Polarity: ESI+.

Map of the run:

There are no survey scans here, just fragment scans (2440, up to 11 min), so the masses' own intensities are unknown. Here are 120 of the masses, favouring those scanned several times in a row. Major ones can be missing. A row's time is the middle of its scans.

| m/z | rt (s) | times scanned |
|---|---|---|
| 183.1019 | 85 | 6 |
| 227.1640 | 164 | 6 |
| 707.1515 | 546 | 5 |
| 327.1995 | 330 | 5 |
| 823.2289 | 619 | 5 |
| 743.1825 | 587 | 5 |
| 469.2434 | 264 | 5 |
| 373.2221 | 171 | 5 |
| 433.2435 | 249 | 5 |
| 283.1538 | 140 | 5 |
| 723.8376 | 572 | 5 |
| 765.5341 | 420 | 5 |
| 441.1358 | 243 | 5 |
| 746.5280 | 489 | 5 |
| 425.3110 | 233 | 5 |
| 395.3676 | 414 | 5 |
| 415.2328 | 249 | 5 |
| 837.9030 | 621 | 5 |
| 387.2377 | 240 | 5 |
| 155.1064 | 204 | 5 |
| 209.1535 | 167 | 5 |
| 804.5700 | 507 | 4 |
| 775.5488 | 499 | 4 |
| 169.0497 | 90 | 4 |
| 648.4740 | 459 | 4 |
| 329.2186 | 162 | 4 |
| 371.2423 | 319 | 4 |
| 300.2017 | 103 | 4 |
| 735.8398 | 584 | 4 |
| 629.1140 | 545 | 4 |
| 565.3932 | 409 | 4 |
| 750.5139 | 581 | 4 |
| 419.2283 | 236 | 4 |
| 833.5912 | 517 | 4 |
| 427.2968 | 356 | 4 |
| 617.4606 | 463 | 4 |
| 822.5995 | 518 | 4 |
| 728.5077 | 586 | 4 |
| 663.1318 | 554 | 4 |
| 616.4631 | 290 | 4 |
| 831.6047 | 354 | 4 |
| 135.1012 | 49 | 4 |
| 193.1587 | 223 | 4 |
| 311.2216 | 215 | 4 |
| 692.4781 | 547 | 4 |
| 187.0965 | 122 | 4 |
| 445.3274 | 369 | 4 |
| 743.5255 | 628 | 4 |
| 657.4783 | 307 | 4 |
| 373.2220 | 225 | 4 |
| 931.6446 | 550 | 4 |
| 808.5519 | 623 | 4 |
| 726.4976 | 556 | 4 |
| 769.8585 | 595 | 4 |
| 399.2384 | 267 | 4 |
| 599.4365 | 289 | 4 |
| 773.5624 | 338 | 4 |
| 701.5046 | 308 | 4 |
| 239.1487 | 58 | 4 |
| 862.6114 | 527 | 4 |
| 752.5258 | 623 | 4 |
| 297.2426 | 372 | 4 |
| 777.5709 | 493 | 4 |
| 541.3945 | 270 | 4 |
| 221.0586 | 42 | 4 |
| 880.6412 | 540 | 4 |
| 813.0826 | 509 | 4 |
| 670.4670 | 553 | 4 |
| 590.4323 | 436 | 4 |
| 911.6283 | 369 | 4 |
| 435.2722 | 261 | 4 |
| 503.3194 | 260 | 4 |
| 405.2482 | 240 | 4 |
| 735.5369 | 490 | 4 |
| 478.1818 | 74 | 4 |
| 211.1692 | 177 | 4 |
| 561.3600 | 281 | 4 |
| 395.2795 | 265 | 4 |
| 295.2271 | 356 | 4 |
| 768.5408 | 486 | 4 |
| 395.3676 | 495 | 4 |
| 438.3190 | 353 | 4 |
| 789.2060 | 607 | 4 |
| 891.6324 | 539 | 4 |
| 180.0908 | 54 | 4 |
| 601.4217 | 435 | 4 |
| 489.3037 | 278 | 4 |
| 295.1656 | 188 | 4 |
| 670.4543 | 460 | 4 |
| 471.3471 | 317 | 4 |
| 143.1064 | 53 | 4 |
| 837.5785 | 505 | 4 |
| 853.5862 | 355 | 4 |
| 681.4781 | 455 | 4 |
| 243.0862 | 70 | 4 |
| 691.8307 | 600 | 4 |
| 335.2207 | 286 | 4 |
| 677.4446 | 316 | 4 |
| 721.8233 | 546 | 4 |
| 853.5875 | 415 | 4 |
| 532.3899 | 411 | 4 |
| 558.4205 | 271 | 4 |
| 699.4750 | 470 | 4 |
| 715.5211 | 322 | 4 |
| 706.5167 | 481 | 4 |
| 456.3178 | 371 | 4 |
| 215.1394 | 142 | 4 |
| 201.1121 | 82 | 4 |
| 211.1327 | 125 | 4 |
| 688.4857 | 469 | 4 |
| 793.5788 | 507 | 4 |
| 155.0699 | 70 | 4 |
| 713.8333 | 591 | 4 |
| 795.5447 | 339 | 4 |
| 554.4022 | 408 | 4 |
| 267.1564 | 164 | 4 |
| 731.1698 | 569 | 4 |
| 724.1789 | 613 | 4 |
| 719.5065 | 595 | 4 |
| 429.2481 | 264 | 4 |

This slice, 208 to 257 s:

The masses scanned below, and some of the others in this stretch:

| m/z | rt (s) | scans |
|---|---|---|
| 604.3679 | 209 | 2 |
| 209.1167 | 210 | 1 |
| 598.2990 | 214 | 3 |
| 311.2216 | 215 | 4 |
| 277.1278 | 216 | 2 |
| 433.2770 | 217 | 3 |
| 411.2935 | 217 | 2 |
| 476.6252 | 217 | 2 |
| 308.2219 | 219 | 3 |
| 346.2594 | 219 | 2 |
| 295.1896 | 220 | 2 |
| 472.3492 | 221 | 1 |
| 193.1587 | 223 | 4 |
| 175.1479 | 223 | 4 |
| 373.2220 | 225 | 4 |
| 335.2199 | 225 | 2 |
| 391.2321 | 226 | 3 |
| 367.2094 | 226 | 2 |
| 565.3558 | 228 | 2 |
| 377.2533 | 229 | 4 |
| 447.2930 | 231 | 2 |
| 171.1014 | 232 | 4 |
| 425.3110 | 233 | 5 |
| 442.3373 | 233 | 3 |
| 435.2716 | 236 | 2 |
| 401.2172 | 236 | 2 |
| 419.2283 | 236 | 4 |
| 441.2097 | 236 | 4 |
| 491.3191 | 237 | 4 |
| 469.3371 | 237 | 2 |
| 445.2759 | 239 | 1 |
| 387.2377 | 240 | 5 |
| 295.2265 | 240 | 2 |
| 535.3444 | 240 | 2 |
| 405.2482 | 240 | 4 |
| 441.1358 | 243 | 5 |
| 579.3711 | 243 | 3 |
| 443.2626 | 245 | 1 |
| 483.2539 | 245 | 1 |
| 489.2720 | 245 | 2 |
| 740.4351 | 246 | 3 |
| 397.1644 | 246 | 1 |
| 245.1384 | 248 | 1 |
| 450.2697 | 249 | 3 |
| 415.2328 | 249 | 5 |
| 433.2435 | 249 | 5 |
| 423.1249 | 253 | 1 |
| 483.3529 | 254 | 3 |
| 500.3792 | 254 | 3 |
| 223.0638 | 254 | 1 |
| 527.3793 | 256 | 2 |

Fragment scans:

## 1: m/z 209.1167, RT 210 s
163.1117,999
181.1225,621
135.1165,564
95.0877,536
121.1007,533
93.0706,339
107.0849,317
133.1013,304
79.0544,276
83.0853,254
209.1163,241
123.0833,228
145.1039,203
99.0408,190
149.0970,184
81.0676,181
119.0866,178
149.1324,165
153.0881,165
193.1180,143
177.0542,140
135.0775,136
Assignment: Composition C12H17O3+; not identified further. Confidence 0.94.
Peak assignments:
  79.0544 = C6H7+
  83.0853 = C6H11+
  93.0706 = C7H9+
  107.0849 = C8H11+
  121.1007 = C9H13+
  133.1013 = C10H13+
  135.1165 = C10H15+
  163.1117 = C11H15O+
  181.1225 = C11H17O2+
  209.1163 = C12H17O3+ precursor

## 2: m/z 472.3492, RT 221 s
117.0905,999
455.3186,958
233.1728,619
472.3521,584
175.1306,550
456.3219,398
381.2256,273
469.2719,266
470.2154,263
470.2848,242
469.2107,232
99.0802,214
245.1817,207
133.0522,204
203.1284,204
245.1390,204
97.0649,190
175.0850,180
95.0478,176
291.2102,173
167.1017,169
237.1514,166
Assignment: By mass alone: 117.0905 C6H13O2+, 99.0802 C6H11O+, 97.0649 C6H9O+.

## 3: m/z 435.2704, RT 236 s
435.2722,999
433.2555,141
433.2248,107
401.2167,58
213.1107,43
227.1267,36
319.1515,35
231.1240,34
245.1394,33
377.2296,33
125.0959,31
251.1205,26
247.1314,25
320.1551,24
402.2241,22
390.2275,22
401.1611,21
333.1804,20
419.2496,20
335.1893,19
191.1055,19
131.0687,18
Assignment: Tentative composition C23H40NaO6+. This scan alone may not settle the call.

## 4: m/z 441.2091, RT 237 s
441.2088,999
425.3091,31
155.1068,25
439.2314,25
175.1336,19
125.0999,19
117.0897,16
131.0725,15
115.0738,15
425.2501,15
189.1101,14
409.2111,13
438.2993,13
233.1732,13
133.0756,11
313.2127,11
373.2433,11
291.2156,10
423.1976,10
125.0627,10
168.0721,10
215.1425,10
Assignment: Composition C20H34NaO9+; not identified further. Another ion of the same compound would help confirm this.

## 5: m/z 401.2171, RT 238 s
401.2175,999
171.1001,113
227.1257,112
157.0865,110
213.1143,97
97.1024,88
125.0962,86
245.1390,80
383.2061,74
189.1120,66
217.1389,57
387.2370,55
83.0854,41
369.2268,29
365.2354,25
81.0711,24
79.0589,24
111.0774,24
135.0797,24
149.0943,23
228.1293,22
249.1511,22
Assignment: Tentative composition C20H33O8+.

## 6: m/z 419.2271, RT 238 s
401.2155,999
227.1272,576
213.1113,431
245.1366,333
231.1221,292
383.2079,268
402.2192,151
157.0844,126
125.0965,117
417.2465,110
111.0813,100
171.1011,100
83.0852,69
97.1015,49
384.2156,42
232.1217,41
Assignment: Tentative composition C20H35O9+.
Peak assignments:
  83.0852 = C6H11+
  97.1015 = C7H13+
  125.0965 = C8H13O+
  171.1011 = C9H15O3+
  213.1113 = C11H17O4+
  227.1272 = C12H19O4+
  231.1221 = C11H19O5+
  401.2155 = C20H33O8+

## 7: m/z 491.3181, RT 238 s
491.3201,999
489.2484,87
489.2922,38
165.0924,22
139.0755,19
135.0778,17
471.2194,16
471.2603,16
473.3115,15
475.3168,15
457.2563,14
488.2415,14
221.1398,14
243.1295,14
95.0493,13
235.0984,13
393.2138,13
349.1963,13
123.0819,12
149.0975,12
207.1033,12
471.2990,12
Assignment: By mass alone: 95.0493 C6H7O+.

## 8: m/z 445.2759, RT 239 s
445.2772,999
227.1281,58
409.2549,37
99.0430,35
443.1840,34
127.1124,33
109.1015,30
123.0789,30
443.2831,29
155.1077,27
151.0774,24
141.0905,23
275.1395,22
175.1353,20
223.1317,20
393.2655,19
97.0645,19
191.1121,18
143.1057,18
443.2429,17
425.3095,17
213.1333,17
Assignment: Losses from the precursor: 2 H2O to 409.2549. By mass alone: 141.0905 C8H13O2+, 97.0645 C6H9O+.

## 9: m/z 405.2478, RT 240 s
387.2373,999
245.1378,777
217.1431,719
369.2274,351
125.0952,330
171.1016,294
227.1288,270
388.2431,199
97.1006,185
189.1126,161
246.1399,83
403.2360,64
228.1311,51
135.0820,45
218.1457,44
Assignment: Tentative composition C20H37O8+.
Peak assignments:
  97.1006 = C7H13+
  125.0952 = C8H13O+
  171.1016 = C9H15O3+
  189.1126 = C9H17O4+
  217.1431 = C11H21O4+
  245.1378 = C12H21O5+
  369.2274 = C20H33O6+
  387.2373 = C20H35O7+

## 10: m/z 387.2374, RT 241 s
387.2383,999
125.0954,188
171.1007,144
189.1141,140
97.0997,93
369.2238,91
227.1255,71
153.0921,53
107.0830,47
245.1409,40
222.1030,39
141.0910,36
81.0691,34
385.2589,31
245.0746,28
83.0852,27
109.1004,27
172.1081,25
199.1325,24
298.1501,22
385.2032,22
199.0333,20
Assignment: Tentative composition C20H35O7+.

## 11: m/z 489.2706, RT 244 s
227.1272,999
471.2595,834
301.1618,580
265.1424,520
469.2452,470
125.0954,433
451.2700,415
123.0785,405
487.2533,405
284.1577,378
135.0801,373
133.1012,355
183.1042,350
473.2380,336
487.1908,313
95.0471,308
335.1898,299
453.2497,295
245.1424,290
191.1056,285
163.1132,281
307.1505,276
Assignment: Tentative composition C25H37N4O6+. Confidence 0.65.
Peak assignments:
  95.0471 = C4H5N3+•
  123.0785 = C6H9N3+•
  125.0954 = C8H13O+
  133.1012 = C10H13+
  135.0801 = C9H11O+
  183.1042 = C13H13N+•
  191.1056 = C12H15O2+
  227.1272 = C12H19O4+
  265.1424 = C15H21O4+
  301.1618 = C13H23N3O5+•
  453.2497 = C25H33N4O4+
  471.2595 = C25H35N4O5+
  473.2380 = C24H33N4O6+

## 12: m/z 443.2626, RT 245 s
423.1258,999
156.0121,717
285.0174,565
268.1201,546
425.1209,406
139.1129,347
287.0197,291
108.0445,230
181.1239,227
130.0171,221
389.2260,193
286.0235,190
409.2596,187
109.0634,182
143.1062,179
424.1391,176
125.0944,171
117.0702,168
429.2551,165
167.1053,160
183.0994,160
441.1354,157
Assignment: By mass alone: 143.1062 C8H15O2+, 108.0445 C6H6NO+.

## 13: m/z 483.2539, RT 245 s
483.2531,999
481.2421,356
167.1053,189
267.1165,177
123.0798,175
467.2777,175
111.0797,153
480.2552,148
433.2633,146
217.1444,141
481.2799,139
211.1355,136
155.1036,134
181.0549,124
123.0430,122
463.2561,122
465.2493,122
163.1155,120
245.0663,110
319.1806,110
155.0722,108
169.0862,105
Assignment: By mass alone: 123.0798 C8H11O+, 111.0797 C7H11O+.

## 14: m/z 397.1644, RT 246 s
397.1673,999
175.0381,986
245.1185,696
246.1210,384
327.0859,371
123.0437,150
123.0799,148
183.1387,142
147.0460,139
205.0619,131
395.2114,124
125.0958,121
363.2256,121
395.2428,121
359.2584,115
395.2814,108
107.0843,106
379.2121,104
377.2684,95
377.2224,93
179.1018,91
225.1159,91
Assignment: By mass alone: 125.0958 C8H13O+, 123.0799 C8H11O+, 123.0437 C7H7O2+.

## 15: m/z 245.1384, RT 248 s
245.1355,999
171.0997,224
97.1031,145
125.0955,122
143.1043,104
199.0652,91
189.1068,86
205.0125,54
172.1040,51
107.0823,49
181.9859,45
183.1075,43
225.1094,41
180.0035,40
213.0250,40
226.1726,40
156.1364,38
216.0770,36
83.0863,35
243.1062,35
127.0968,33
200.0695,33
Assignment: Losses from the precursor: C6H10O5 to 83.0863. By mass alone: 125.0955 C8H13O+.

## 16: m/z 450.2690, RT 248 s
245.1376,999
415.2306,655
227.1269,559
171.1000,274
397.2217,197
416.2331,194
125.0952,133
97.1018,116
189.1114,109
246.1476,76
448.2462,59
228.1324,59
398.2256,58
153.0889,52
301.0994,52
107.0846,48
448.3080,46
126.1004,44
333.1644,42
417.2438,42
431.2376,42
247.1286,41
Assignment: Tentative composition C21H40NO9+.
Peak assignments:
  97.1018 = C7H13+
  107.0846 = C8H11+
  125.0952 = C8H13O+
  189.1114 = C9H17O4+
  227.1269 = C12H19O4+
  245.1376 = C12H21O5+
  246.1476 = C15H20NO2+
  397.2217 = C21H33O7+
  415.2306 = C21H35O8+

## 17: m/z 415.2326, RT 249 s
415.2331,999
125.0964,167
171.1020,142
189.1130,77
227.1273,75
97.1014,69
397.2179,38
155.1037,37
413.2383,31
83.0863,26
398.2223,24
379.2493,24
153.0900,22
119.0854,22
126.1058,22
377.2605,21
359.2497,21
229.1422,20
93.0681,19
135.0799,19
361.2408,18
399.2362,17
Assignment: Tentative composition C21H35O8+. May be an in-source fragment. Confidence 0.86.
Peak assignments:
  97.1014 = C7H13+
  119.0854 = C9H11+
  125.0964 = C8H13O+
  135.0799 = C9H11O+
  153.0900 = C9H13O2+
  171.1020 = C9H15O3+
  227.1273 = C12H19O4+
  229.1422 = C12H21O4+
  415.2331 = C21H35O8+ precursor

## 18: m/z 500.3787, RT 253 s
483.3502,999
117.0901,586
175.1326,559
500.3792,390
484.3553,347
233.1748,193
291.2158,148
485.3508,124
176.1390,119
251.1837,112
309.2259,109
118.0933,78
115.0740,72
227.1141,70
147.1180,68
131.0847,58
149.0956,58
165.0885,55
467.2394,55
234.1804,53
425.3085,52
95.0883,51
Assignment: Likely PPG (8), CC(O)COC(C)COC(C)COC(C)COC(C)COC(C)COC(C)COC(C)CO or a close isomer (C24H50O9, [M+NH4]+). Confidence 0.88.
Peak assignments:
  117.0901 = C6H13O2+
  131.0847 = C10H11+
  149.0956 = C10H13O+
  175.1326 = C9H19O3+
  233.1748 = C12H25O4+
  251.1837 = C12H27O5+
  309.2259 = C15H33O6+
  425.3085 = C21H45O8+
  483.3502 = C24H51O9+
  500.3792 = C24H54NO9+ precursor
Candidates for C24H50O9 [M+NH4]+, with the chance of each:
  PPG (8), CC(O)COC(C)COC(C)COC(C)COC(C)COC(C)COC(C)COC(C)CO, p=0.44
  CC(O)COC(C)COC(C)COC(C)COCC(C)OCC(C)OCC(C)OCC(C)O, p=0.08
  OCCCOCCCOCCCOCCCOCCCOCCCOCCCOCCCO, p=0.04
  not listed, p=0.44

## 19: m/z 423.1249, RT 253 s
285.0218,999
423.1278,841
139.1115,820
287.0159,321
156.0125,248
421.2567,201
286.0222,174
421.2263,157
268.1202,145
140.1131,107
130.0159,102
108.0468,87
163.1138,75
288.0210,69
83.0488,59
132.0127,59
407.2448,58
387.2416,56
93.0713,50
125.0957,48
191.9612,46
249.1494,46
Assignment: By mass alone: 139.1115 C9H15O+, 83.0488 C5H7O+.

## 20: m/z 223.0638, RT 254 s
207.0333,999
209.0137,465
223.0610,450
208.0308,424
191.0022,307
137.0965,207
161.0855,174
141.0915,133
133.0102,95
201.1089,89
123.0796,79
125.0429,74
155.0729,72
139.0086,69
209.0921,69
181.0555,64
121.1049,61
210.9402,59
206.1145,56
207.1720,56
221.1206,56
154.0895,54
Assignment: Reads as siloxane background ion. This scan alone may not settle the call. Confidence 0.93.

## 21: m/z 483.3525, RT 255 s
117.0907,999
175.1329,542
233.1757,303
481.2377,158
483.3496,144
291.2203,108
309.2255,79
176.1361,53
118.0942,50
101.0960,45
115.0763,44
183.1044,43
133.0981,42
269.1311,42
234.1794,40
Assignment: Elutes with scan 18, and the two masses fit one molecule, C24H50O9, as [M+NH4]+ there and [M+H]+ here. [M+H]+ of C24H50O9, probably PPG (8), CC(O)COC(C)COC(C)COC(C)COC(C)COC(C)COC(C)COC(C)CO. Confidence 0.77. Likely class: Organooxygen compounds. This scan alone may not settle the call.
Peak assignments:
  101.0960 = C6H13O+
  117.0907 = C6H13O2+
  175.1329 = C9H19O3+
  309.2255 = C15H33O6+
  483.3496 = C24H51O9+ precursor
Candidates for C24H50O9 [M+H]+, with the chance of each:
  PPG (8), CC(O)COC(C)COC(C)COC(C)COC(C)COC(C)COC(C)COC(C)CO, p=0.77
  CC(O)COC(C)COC(C)COC(C)COCC(C)OCC(C)OCC(C)OCC(C)O, p=0.05
  not listed, p=0.18

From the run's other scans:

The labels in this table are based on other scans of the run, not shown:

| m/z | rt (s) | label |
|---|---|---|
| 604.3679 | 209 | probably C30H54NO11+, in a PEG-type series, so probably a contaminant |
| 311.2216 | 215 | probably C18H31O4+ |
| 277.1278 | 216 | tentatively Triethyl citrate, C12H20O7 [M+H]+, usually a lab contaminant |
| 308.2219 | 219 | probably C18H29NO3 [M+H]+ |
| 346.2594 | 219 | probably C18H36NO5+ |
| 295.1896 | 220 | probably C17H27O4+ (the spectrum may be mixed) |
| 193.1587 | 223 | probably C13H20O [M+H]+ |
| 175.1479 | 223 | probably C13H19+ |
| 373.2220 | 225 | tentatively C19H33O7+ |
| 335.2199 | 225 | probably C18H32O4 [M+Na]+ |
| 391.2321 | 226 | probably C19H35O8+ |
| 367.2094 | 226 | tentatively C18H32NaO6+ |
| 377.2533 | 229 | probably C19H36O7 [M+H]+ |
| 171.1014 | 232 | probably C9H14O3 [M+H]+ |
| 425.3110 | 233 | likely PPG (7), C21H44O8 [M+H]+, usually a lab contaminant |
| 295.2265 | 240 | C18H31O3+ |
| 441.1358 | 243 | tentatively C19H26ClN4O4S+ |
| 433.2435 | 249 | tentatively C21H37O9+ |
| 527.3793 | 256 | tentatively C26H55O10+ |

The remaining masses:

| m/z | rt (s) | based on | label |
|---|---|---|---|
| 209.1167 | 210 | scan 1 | C12H17O3+ |
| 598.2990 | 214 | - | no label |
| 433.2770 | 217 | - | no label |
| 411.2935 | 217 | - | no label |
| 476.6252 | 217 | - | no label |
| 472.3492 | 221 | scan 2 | no label |
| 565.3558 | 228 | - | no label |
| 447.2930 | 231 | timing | probably [M+Na]+ of the molecule that gives 425.3110 (likely PPG (7)), usually a lab contaminant |
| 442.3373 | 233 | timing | probably [M+NH4]+ of the molecule that gives 425.3110 (likely PPG (7)), usually a lab contaminant |
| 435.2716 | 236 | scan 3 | tentatively C23H40NaO6+ |
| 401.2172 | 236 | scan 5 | tentatively C20H33O8+ |
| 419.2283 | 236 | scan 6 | tentatively C20H35O9+ |
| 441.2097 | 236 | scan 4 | probably C20H34NaO9+ |
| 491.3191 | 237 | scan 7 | no label |
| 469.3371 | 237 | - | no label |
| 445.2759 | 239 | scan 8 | no label |
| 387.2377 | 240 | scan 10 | tentatively C20H35O7+ |
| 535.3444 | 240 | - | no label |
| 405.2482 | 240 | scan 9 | tentatively C20H37O8+ |
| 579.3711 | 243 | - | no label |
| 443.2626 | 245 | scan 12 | no label |
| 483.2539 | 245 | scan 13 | no label |
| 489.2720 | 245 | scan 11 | tentatively C25H37N4O6+ |
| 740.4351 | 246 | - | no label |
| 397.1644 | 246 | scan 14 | no label |
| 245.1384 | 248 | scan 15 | no label |
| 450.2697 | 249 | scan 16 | tentatively C21H40NO9+ |
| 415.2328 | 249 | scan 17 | tentatively C21H35O8+ |
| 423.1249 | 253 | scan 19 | no label |
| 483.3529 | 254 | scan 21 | likely PPG (8), C24H50O9 [M+H]+, usually a lab contaminant |
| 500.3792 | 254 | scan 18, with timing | probably [M+NH4]+ of the molecule that gives 483.3529 (likely PPG (8)), usually a lab contaminant |
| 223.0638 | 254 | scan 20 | probably a siloxane background ion |

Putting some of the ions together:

- At 233 s, 3 masses probably come from one molecule, likely PPG (7) (C21H44O8), usually a lab contaminant: 425.3110 [M+H]+, 447.2930 [M+Na]+ and 442.3373 [M+NH4]+.
- At 254 s, 2 masses probably come from one molecule, likely PPG (8) (C24H50O9), usually a lab contaminant: 483.3529 [M+H]+ and 500.3792 [M+NH4]+.